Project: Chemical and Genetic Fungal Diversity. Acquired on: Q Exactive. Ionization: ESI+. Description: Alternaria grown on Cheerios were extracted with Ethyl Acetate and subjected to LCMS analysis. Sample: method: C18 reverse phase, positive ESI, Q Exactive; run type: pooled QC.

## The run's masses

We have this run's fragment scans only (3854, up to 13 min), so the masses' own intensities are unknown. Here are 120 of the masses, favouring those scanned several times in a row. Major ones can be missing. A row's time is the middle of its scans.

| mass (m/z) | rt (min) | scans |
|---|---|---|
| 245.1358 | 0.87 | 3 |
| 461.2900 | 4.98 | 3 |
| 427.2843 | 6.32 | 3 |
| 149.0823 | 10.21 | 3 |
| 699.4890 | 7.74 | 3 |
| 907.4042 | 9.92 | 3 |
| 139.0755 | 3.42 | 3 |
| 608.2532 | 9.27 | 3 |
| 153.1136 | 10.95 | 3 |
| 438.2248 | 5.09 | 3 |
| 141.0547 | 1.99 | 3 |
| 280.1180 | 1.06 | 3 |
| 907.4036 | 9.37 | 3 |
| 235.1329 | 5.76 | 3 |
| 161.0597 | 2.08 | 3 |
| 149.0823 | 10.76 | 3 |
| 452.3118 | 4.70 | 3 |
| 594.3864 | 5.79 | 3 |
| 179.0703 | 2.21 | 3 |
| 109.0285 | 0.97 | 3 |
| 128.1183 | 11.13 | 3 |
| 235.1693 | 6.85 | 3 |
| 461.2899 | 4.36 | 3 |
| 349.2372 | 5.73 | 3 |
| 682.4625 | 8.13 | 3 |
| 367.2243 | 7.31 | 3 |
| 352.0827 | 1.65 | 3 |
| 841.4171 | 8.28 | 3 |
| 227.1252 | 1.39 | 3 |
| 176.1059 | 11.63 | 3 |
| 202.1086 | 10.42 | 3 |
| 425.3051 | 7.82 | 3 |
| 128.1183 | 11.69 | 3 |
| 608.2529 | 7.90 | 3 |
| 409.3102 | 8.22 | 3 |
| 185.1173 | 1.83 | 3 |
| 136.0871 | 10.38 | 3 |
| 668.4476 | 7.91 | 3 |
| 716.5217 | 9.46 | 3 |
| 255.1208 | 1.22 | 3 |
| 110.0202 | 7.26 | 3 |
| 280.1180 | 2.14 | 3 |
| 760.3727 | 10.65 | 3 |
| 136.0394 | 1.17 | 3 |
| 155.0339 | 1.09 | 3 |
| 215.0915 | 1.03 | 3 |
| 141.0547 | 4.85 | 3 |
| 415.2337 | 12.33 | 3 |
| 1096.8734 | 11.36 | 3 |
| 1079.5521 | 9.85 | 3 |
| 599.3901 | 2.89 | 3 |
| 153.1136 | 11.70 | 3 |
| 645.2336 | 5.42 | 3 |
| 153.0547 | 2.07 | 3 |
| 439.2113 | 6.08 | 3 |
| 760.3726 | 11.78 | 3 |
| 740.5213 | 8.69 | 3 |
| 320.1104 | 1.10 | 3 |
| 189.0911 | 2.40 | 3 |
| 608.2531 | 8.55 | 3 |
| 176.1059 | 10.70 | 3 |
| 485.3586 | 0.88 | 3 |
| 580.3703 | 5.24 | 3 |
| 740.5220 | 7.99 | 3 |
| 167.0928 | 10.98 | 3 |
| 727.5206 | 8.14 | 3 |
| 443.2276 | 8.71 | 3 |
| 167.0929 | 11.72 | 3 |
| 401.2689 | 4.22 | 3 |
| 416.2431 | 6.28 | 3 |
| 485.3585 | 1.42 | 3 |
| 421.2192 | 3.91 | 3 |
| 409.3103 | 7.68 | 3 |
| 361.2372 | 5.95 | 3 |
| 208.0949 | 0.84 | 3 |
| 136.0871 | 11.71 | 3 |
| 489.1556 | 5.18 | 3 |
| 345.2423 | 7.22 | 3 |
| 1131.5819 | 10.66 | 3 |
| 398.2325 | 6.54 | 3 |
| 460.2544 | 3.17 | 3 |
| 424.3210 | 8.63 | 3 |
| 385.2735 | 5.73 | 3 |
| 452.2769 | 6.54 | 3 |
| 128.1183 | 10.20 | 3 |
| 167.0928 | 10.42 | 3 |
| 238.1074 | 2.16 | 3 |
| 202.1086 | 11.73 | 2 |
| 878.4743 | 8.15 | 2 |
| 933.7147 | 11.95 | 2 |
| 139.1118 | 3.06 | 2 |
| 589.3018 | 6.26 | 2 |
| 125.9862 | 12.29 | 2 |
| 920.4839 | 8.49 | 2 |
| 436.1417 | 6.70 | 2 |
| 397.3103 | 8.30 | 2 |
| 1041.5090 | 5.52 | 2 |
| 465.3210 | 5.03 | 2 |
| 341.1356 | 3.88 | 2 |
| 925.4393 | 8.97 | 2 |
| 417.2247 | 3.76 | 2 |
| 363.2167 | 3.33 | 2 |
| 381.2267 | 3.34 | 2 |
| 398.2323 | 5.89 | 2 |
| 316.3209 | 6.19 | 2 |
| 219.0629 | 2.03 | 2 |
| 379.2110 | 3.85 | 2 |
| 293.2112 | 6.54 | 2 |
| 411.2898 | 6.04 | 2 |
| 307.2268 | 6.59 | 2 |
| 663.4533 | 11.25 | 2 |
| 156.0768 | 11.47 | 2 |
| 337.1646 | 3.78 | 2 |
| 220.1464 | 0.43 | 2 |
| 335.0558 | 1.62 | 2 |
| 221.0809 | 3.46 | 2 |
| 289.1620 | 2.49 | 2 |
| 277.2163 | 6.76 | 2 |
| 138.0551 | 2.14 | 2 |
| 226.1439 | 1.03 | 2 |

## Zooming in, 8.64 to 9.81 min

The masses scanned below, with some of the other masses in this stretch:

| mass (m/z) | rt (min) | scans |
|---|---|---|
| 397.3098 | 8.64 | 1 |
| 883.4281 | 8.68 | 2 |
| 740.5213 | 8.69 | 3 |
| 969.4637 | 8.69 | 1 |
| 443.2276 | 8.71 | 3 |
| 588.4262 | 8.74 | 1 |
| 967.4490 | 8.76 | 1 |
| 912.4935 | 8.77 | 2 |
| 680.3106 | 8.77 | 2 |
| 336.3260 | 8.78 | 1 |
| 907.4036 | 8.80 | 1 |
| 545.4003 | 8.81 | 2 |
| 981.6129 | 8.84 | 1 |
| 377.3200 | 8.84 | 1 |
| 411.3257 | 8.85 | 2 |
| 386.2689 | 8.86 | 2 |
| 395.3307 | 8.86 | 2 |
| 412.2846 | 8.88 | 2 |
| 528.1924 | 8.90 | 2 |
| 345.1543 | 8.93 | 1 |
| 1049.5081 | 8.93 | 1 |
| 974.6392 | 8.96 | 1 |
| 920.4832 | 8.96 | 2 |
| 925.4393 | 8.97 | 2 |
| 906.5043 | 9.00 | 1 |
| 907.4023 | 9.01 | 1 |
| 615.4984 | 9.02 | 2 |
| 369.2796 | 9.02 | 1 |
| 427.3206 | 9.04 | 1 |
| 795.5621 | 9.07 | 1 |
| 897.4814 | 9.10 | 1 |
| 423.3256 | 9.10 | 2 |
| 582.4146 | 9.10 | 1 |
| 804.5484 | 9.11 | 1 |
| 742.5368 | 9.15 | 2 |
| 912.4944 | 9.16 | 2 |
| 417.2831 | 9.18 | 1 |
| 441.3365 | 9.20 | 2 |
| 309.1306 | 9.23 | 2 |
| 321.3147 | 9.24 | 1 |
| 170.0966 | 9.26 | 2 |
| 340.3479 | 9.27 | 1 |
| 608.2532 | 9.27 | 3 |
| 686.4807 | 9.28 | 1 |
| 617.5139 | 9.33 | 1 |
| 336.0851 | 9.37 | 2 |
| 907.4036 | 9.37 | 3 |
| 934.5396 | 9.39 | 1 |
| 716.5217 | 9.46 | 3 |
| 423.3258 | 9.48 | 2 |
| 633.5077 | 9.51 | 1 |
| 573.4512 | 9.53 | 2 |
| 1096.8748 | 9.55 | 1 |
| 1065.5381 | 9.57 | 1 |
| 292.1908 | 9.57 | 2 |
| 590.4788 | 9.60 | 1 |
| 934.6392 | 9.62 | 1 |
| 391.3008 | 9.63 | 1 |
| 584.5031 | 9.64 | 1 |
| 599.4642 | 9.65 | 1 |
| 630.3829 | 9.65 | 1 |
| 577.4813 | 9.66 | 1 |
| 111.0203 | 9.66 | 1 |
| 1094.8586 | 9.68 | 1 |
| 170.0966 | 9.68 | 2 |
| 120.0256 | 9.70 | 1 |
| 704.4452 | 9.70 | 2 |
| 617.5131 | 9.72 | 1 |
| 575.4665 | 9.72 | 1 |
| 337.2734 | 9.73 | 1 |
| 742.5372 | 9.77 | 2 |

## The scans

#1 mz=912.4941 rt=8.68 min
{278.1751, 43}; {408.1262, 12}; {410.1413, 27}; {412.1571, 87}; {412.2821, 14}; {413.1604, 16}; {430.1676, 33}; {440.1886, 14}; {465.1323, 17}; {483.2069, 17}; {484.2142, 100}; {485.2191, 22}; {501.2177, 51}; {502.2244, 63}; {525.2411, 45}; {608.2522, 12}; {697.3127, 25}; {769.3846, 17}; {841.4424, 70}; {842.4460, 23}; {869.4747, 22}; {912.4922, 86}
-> No annotation.

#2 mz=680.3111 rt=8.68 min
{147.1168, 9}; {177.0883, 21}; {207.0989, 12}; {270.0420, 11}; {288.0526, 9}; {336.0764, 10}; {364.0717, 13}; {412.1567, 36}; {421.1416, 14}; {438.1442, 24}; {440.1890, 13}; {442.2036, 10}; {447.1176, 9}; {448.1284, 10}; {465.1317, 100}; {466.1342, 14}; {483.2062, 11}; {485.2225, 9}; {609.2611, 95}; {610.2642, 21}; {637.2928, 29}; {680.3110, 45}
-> By mass alone: 147.1168 C11H15+.

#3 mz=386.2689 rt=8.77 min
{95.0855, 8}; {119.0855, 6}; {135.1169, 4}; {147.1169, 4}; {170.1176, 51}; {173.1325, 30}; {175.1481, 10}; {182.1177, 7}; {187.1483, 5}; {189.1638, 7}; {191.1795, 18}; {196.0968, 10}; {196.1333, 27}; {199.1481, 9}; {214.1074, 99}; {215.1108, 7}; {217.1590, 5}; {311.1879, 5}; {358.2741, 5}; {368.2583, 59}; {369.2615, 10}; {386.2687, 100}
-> Likely formula C24H35NO3 ([M+H]+, ion C24H36NO3+).
Assigned peaks:
  95.0855 C7H11+
  119.0855 C9H11+
  135.1169 C10H15+
  147.1169 C11H15+
  170.1176 C9H16NO2+
  173.1325 C13H17+
  175.1481 C13H19+
  182.1177 C10H16NO2+
  187.1483 C14H19+
  189.1638 C14H21+
  191.1795 C14H23+
  196.0968 C10H14NO3+
  196.1333 C11H18NO2+
  199.1481 C15H19+
  217.1590 C15H21O+
  358.2741 C23H36NO2+
  368.2583 C24H34NO2+
  386.2687 C24H36NO3+ (precursor)

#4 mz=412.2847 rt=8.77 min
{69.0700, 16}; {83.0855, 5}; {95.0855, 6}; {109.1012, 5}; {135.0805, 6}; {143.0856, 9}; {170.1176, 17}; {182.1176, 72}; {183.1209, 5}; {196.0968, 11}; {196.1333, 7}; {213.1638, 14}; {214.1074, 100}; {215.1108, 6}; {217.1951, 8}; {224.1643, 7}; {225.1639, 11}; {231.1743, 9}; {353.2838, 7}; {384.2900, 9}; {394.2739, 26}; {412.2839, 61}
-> Composition C26H38NO3+; not identified further.
Assigned peaks:
  69.0700 C5H9+
  83.0855 C6H11+
  95.0855 C7H11+
  109.1012 C8H13+
  135.0805 C9H11O+
  143.0856 C11H11+
  170.1176 C9H16NO2+
  182.1176 C10H16NO2+
  196.0968 C10H14NO3+
  196.1333 C11H18NO2+
  213.1638 C16H21+
  217.1951 C16H25+
  224.1643 C13H22NO2+
  225.1639 C17H21+
  231.1743 C16H23O+
  353.2838 C25H37O+
  384.2900 C25H38NO2+
  394.2739 C26H36NO2+
  412.2839 C26H38NO3+ (precursor)

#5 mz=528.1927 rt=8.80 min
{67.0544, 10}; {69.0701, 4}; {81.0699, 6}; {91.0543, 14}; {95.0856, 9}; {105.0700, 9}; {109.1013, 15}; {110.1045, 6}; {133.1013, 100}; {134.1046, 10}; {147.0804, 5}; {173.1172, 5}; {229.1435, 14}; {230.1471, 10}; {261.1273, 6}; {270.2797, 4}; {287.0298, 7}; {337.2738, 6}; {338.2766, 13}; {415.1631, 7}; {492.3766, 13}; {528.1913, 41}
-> By mass alone: 173.1172 C9H17O3+, 133.1013 C10H13+, 109.1013 C8H13+, 105.0700 C8H9+, 95.0856 C7H11+, 91.0543 C7H7+, 81.0699 C6H9+, 67.0544 C5H7+.

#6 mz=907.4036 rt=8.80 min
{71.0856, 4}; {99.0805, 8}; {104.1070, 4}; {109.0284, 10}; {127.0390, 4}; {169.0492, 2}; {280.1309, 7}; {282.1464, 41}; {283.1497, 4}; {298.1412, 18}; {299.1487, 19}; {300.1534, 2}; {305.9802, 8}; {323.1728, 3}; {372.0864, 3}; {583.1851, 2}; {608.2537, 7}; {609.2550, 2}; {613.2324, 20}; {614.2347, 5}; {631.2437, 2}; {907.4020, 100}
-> By mass alone: 127.0390 C6H7O3+, 109.0284 C6H5O2+, 104.1070 C5H14NO+, 99.0805 C6H11O+, 71.0856 C5H11+.

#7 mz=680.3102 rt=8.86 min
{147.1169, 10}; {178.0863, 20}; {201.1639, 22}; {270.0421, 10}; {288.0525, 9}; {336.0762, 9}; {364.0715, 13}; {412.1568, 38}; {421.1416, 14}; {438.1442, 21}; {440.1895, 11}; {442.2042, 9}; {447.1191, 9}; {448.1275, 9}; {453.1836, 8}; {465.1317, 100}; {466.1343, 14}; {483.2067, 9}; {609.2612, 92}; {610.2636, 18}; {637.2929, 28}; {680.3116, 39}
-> By mass alone: 147.1169 C11H15+.

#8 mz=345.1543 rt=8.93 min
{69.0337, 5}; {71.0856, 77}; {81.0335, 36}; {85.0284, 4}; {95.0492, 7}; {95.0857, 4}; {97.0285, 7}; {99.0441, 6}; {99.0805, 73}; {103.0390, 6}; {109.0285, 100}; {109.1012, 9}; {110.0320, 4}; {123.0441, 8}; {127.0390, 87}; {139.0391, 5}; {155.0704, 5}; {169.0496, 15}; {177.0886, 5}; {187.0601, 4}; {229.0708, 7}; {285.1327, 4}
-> Ion formula probably C16H25O8+.
Assigned peaks:
  69.0337 C4H5O+
  71.0856 C5H11+
  81.0335 C5H5O+
  85.0284 C4H5O2+
  95.0492 C6H7O+
  97.0285 C5H5O2+
  99.0441 C5H7O2+
  99.0805 C6H11O+
  103.0390 C4H7O3+
  109.0285 C6H5O2+
  109.1012 C8H13+
  123.0441 C7H7O2+
  127.0390 C6H7O3+
  139.0391 C7H7O3+
  155.0704 C8H11O3+
  169.0496 C8H9O4+
  187.0601 C8H11O5+
  229.0708 C10H13O6+
  285.1327 C14H21O6+

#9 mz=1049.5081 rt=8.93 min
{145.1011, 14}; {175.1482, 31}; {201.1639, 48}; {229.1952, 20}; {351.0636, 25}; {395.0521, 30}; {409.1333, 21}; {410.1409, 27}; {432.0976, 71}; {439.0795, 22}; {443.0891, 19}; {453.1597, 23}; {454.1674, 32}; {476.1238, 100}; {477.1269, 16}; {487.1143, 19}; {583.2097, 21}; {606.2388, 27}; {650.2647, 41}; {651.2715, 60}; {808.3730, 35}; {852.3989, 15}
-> By mass alone: 145.1011 C11H13+.

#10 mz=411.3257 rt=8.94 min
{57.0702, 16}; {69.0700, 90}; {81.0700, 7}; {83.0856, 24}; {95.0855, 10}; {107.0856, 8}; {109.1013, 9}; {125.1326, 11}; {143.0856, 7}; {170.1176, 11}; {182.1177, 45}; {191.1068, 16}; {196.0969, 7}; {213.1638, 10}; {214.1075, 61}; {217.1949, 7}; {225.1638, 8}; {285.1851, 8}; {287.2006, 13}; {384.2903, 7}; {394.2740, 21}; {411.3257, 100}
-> Composition C28H43O2+; not identified further. This scan alone may not settle the call.
Assigned peaks:
  57.0702 C4H9+
  69.0700 C5H9+
  81.0700 C6H9+
  83.0856 C6H11+
  95.0855 C7H11+
  107.0856 C8H11+
  109.1013 C8H13+
  125.1326 C9H17+
  143.0856 C11H11+
  191.1068 C12H15O2+
  213.1638 C16H21+
  217.1949 C16H25+
  225.1638 C17H21+
  285.1851 C19H25O2+
  287.2006 C19H27O2+
  411.3257 C28H43O2+ (precursor)

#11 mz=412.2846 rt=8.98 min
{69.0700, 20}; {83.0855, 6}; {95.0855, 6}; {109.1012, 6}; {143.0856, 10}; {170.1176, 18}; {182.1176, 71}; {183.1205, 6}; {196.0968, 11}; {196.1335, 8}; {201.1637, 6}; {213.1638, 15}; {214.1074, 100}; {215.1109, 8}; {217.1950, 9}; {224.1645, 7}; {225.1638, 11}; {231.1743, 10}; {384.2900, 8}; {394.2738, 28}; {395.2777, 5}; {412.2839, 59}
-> Composition C26H38NO3+; not identified further. Class: Prenol lipids.
Assigned peaks:
  69.0700 C5H9+
  83.0855 C6H11+
  95.0855 C7H11+
  109.1012 C8H13+
  143.0856 C11H11+
  170.1176 C9H16NO2+
  182.1176 C10H16NO2+
  196.0968 C10H14NO3+
  196.1335 C11H18NO2+
  201.1637 C15H21+
  213.1638 C16H21+
  217.1950 C16H25+
  224.1645 C13H22NO2+
  225.1638 C17H21+
  231.1743 C16H23O+
  384.2900 C25H38NO2+
  394.2738 C26H36NO2+
  412.2839 C26H38NO3+ (precursor)

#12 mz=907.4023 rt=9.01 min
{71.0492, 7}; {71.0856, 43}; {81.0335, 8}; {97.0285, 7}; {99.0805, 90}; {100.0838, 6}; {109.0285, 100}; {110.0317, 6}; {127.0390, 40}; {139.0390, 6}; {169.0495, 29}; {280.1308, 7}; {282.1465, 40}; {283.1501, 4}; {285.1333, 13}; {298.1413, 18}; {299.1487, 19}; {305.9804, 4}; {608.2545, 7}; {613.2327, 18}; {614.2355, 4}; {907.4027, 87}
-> By mass alone: 169.0495 C8H9O4+, 139.0390 C7H7O3+, 127.0390 C6H7O3+, 109.0285 C6H5O2+, 99.0805 C6H11O+, 97.0285 C5H5O2+, 81.0335 C5H5O+, 71.0856 C5H11+, 71.0492 C4H7O+.

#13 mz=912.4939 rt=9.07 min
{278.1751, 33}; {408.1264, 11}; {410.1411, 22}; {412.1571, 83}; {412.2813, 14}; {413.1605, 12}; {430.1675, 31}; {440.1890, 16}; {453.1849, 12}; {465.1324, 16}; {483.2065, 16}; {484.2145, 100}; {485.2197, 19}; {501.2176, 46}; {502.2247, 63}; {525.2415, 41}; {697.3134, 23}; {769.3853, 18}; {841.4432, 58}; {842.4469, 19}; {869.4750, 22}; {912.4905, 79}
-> Unknown.

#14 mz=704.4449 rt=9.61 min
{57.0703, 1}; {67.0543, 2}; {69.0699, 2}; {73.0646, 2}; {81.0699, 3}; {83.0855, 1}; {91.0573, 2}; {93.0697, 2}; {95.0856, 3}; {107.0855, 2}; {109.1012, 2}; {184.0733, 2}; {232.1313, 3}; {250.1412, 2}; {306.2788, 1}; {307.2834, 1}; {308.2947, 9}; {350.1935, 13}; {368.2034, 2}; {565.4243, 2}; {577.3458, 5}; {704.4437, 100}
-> Likely formula C36H63N3O9 ([M+Na]+, ion C36H63N3NaO9+). This scan alone may not settle the call.
Assigned peaks:
  57.0703 C4H9+
  67.0543 C5H7+
  69.0699 C5H9+
  73.0646 C4H9O+
  81.0699 C6H9+
  83.0855 C6H11+
  93.0697 C7H9+
  95.0856 C7H11+
  107.0855 C8H11+
  109.1012 C8H13+
  232.1313 C12H19NNaO2+
  250.1412 C12H21NNaO3+
  306.2788 C20H36NO+
  308.2947 C20H38NO+
  577.3458 C29H50N2NaO8+
  704.4437 C36H63N3NaO9+ (precursor)
Candidates for C36H63N3O9 [M+Na]+, with the chance of each:
  0.11 Enniatin A, CCC(C)C1C(=O)OC(C(C)C)C(=O)N(C)C(C(C)CC)C(=O)OC(C(C)C)C(=O)N(C)C(C(C)CC)C(=O)OC(C(C)C)C(=O)N1C
  0.03 Enniatin C, CC(C)CC1C(=O)OC(C(C)C)C(=O)N(C)C(CC(C)C)C(=O)OC(C(C)C)C(=O)N(C)C(CC(C)C)C(=O)OC(C(C)C)C(=O)N1C
  0.86 something else

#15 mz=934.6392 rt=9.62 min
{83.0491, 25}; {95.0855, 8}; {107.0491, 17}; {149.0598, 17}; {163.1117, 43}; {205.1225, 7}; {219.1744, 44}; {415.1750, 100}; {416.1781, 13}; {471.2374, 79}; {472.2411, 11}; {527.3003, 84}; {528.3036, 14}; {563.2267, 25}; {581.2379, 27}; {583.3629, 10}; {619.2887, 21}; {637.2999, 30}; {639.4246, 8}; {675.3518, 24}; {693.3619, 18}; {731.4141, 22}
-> Likely CC(C)(C)c1cc(CCC(=O)OCC(CO)(COC(=O)CCc2cc(C(C)(C)C)c(O)c(C(C)(C)C)c2)COC(=O)CCc2cc(C(C)(C)C)c(O)c(C(C)(C)C)c2)cc(C(C)(C)C)c1O (C56H84O10, [M+NH4]+).
Assigned peaks:
  83.0491 C5H7O+
  95.0855 C7H11+
  107.0491 C7H7O+ hydroxybenzyl
  149.0598 C9H9O2+
  163.1117 C11H15O+
  205.1225 C13H17O2+
  219.1744 C15H23O+ from *Cc1cc(C(C)(C)C)c(O)c(C(C)(C)C)c1
  415.1750 C23H27O7+
  471.2374 C27H35O7+
  527.3003 C31H43O7+
  581.2379 C32H37O10+
  583.3629 C35H51O7+
  637.2999 C36H45O10+
  639.4246 C39H59O7+
  693.3619 C40H53O10+
Candidates for C56H84O10 [M+NH4]+, with the chance of each:
  0.75 CC(C)(C)c1cc(CCC(=O)OCC(CO)(COC(=O)CCc2cc(C(C)(C)C)c(O)c(C(C)(C)C)c2)COC(=O)CCc2cc(C(C)(C)C)c(O)c(C(C)(C)C)c2)cc(C(C)(C)C)c1O
  0.25 something else

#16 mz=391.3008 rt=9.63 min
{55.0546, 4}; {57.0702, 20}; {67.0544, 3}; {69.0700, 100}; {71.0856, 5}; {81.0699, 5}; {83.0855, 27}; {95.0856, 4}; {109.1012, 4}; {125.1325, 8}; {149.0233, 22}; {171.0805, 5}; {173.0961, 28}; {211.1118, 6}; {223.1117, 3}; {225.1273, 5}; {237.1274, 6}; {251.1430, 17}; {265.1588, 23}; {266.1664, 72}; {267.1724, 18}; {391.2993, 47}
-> By mass alone: 125.1325 C9H17+, 83.0855 C6H11+, 81.0699 C6H9+, 71.0856 C5H11+, 69.0700 C5H9+, 57.0702 C4H9+. Formula candidates: C28H39O+, score 0.28.

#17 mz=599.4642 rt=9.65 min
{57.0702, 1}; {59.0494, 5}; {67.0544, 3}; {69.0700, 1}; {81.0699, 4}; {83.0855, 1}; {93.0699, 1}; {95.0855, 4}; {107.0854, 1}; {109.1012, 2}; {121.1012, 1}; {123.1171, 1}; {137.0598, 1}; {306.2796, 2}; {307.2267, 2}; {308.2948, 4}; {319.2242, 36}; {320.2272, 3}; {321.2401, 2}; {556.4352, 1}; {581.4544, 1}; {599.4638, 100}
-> Ion formula probably C36H64NaO5+.
Assigned peaks:
  59.0494 C3H7O+
  67.0544 C5H7+
  69.0700 C5H9+
  81.0699 C6H9+
  95.0855 C7H11+
  109.1012 C8H13+
  307.2267 C19H31O3+
  319.2242 C18H32NaO3+
  321.2401 C18H34NaO3+
  599.4638 C36H64NaO5+ (precursor)

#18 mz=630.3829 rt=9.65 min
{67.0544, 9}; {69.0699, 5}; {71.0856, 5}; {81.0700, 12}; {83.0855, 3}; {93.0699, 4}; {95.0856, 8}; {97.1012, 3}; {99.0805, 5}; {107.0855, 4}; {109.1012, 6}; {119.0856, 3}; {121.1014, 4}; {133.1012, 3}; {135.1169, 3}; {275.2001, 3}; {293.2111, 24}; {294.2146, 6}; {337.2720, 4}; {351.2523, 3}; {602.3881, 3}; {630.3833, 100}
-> Likely formula C31H53N5O7 ([M+Na]+, ion C31H53N5NaO7+). This ion alone may not settle the call.
Assigned peaks:
  67.0544 C5H7+
  69.0699 C5H9+
  71.0856 C5H11+
  81.0700 C6H9+
  83.0855 C6H11+
  93.0699 C7H9+
  95.0856 C7H11+
  97.1012 C7H13+
  99.0805 C6H11O+
  107.0855 C8H11+
  109.1012 C8H13+
  119.0856 C9H11+
  121.1014 C9H13+
  133.1012 C10H13+
  135.1169 C10H15+
  275.2001 C18H27O2+
  293.2111 C18H29O3+
  337.2720 C19H38NaO3+
  602.3881 C30H53N5NaO6+
  630.3833 C31H53N5NaO7+ (precursor)

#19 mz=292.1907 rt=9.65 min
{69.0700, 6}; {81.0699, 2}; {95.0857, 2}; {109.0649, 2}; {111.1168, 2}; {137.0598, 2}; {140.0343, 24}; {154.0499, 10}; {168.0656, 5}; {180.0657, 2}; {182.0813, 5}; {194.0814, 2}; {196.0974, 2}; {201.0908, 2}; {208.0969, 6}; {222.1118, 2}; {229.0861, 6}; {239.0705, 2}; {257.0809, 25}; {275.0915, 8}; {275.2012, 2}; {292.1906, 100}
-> Likely formula C17H25NO3 ([M+H]+, ion C17H26NO3+).
Assigned peaks:
  69.0700 C5H9+
  81.0699 C6H9+
  95.0857 C7H11+
  109.0649 C7H9O+
  111.1168 C8H15+
  137.0598 C8H9O2+
  140.0343 C6H6NO3+
  154.0499 C7H8NO3+
  168.0656 C8H10NO3+
  180.0657 C9H10NO3+
  182.0813 C9H12NO3+
  194.0814 C10H12NO3+
  196.0974 C10H14NO3+
  208.0969 C11H14NO3+
  222.1118 C12H16NO3+
  292.1906 C17H26NO3+ (precursor)
Candidates for C17H25NO3 [M+H]+, with the chance of each:
  0.22 Fusaricide, CCC1Oc2ccn(O)c(=O)c2C2C(C)CC(C)CC12C
  0.03 Chromenopyridin A, COn1ccc2c(c1=O)C1C(C)CC(C)CC1(C)C(C)O2
  0.03 CCC1CC(C)CC2(C)C(C)Oc3ccn(O)c(=O)c3C12 (in silico)
  0.72 something else

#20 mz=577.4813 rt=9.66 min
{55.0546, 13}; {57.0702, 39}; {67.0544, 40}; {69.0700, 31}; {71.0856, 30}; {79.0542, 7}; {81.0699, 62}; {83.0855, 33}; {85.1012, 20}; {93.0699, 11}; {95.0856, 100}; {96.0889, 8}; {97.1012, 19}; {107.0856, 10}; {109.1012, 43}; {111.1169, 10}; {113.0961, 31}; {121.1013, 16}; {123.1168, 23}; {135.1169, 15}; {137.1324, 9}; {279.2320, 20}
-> Ion formula probably C36H65O5+.
Assigned peaks:
  55.0546 C4H7+
  57.0702 C4H9+
  67.0544 C5H7+
  69.0700 C5H9+
  71.0856 C5H11+
  79.0542 C6H7+
  81.0699 C6H9+
  83.0855 C6H11+
  85.1012 C6H13+
  93.0699 C7H9+
  95.0856 C7H11+
  97.1012 C7H13+
  107.0856 C8H11+
  109.1012 C8H13+
  111.1169 C8H15+
  113.0961 C7H13O+
  121.1013 C9H13+
  123.1168 C9H15+
  135.1169 C10H15+
  137.1324 C10H17+
  279.2320 C18H31O2+

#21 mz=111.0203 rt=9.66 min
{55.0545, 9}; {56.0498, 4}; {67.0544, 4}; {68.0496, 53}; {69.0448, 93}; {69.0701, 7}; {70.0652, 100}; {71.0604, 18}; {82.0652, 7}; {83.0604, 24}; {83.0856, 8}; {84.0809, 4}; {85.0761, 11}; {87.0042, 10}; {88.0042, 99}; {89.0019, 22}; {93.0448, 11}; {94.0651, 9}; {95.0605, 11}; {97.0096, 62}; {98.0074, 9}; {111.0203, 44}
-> No confident match or formula.

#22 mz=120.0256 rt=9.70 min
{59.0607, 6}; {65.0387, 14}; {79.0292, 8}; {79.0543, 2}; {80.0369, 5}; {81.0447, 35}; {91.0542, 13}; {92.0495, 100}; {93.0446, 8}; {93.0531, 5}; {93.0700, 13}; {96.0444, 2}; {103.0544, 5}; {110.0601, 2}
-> No confident match or formula.

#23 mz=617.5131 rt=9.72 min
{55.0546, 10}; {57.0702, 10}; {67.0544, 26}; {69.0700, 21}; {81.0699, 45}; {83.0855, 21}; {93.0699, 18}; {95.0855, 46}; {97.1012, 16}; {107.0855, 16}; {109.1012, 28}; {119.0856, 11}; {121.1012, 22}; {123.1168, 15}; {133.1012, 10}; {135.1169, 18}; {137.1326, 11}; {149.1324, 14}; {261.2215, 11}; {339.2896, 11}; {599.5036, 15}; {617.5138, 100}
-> Ion formula probably C39H69O5+.
Assigned peaks:
  55.0546 C4H7+
  57.0702 C4H9+
  67.0544 C5H7+
  69.0700 C5H9+
  81.0699 C6H9+
  83.0855 C6H11+
  93.0699 C7H9+
  95.0855 C7H11+
  97.1012 C7H13+
  107.0855 C8H11+
  109.1012 C8H13+
  119.0856 C9H11+
  121.1012 C9H13+
  123.1168 C9H15+
  133.1012 C10H13+
  135.1169 C10H15+
  137.1326 C10H17+
  149.1324 C11H17+
  261.2215 C18H29O+
  339.2896 C21H39O3+
  599.5036 C39H67O4+
  617.5138 C39H69O5+ (precursor)

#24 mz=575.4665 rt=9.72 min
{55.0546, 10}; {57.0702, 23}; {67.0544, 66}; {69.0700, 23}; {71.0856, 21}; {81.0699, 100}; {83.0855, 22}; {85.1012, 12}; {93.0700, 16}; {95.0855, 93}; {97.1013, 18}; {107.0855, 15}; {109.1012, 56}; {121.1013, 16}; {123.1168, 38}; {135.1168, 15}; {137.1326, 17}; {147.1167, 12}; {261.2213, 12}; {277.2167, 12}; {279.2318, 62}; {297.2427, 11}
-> Ion formula probably C36H63O5+. This scan alone may not settle the call.
Assigned peaks:
  55.0546 C4H7+
  57.0702 C4H9+
  67.0544 C5H7+
  69.0700 C5H9+
  71.0856 C5H11+
  81.0699 C6H9+
  83.0855 C6H11+
  85.1012 C6H13+
  93.0700 C7H9+
  95.0855 C7H11+
  97.1013 C7H13+
  107.0855 C8H11+
  109.1012 C8H13+
  121.1013 C9H13+
  123.1168 C9H15+
  135.1168 C10H15+
  137.1326 C10H17+
  147.1167 C11H15+
  261.2213 C18H29O+
  277.2167 C18H29O2+
  279.2318 C18H31O2+
  297.2427 C18H33O3+

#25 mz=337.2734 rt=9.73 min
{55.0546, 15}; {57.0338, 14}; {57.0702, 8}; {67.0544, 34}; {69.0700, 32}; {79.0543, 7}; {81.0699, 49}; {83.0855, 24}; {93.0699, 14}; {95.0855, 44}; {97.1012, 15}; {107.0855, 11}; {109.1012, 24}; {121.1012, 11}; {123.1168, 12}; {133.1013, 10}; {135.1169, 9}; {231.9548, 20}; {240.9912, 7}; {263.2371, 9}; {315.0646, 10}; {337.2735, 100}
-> Tentatively the lipid MG 18:2 (C21H38O4, [M+H-H2O]+).
Assigned peaks:
  55.0546 C4H7+
  57.0338 C3H5O+
  57.0702 C4H9+
  67.0544 C5H7+
  69.0700 C5H9+
  79.0543 C6H7+
  81.0699 C6H9+
  83.0855 C6H11+
  93.0699 C7H9+
  95.0855 C7H11+
  97.1012 C7H13+
  107.0855 C8H11+
  109.1012 C8H13+
  121.1012 C9H13+
  123.1168 C9H15+
  133.1013 C10H13+
  135.1169 C10H15+
  263.2371 C18H31O+
  337.2735 C21H37O3+ (precursor)

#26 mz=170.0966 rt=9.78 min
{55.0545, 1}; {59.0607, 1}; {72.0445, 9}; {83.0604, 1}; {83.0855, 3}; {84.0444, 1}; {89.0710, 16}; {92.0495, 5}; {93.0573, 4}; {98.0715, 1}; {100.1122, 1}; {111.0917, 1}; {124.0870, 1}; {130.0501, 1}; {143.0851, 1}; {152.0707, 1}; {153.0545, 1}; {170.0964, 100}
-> Composition C12H12N+; not identified further.

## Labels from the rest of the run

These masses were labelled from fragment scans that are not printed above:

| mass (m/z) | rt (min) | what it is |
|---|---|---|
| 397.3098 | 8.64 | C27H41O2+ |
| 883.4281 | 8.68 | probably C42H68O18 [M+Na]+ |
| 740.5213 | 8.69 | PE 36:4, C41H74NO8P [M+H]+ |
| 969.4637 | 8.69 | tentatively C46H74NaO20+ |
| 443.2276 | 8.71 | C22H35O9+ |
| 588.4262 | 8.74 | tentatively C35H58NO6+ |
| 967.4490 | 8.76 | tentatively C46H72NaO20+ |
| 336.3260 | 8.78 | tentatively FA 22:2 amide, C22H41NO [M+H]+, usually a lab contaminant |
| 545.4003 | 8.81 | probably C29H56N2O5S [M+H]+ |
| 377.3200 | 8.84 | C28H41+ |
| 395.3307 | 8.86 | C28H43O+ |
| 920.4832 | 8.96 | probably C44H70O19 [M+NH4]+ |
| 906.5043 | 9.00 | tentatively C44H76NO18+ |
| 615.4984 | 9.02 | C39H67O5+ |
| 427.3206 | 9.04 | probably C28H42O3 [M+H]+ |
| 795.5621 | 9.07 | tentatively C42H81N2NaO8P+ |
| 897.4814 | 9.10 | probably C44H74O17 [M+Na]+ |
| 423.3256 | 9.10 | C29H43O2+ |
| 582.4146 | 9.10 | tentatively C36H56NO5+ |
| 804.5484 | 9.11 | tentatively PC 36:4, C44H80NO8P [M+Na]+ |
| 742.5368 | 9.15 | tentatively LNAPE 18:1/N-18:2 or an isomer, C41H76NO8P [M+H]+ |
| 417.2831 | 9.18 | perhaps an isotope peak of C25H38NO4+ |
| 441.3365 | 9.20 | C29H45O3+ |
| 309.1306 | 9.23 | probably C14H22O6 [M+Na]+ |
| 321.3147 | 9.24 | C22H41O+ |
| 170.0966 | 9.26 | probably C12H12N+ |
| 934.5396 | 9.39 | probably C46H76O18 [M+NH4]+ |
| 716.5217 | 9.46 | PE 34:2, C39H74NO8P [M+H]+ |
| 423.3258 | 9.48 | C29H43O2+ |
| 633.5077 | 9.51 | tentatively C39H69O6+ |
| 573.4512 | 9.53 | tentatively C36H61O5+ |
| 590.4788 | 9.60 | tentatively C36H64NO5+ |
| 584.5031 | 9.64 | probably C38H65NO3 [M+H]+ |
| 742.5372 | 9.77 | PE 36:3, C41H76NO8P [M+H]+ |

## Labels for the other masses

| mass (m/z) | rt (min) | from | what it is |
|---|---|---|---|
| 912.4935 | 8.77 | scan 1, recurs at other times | no label (perhaps background, or a peak's tail) |
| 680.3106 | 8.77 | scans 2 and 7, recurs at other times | no label (perhaps background, or a peak's tail) |
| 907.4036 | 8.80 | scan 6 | no label |
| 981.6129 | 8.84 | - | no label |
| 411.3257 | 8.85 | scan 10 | probably C28H43O2+ |
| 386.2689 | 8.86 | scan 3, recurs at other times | probably C24H35NO3 [M+H]+ (perhaps background, or a peak's tail) |
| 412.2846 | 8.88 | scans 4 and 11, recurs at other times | C26H38NO3+ (perhaps background, or a peak's tail) |
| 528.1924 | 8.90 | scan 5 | no label |
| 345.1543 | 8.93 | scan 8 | tentatively C16H25O8+ |
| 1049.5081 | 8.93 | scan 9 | no label |
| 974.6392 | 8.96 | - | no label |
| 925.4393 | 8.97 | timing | probably [M+Na]+ of the molecule that gives 920.4832 (C44H70O19) |
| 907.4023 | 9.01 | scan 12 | no label |
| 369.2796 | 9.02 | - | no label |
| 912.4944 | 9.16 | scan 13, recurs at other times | no label (perhaps background, or a peak's tail) |
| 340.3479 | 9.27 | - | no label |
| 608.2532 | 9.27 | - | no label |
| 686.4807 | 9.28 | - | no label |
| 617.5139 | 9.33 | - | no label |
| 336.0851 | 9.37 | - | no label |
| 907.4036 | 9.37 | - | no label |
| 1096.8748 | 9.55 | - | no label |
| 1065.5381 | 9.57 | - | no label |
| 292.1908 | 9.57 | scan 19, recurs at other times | probably C17H25NO3 [M+H]+ (perhaps background, or a peak's tail) |
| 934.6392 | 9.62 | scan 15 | likely CC(C)(C)c1cc(CCC(=O)OCC(CO)(COC(=O)CCc2cc(C(C)(C)C)c(O)c(C(C)(C)C)c2)COC(=O)CCc2cc(C(C)(C)C)c(O)c(C(C)(C)C)c2)cc(C(C)(C)C)c1O, C56H84O10 [M+NH4]+, usually a lab contaminant |
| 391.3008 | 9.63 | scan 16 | no label |
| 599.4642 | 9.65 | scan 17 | tentatively C36H64NaO5+ |
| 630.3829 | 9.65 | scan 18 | probably C31H53N5O7 [M+Na]+ |
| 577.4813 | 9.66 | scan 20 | tentatively C36H65O5+ |
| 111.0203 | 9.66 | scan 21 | no label |
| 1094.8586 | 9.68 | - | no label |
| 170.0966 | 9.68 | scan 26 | probably C12H12N+ |
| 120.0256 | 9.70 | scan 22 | no label |
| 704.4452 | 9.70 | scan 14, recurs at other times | probably C36H63N3O9 [M+Na]+ (perhaps background, or a peak's tail) |
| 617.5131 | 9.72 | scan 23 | tentatively C39H69O5+ |
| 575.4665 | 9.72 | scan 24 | tentatively C36H63O5+ |
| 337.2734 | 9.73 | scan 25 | tentatively MG 18:2, C21H38O4 [M+H-H2O]+ |

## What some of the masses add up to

- At 8.96 min, 2 masses probably come from one molecule, C44H70O19: 920.4832 [M+NH4]+ and 925.4393 [M+Na]+.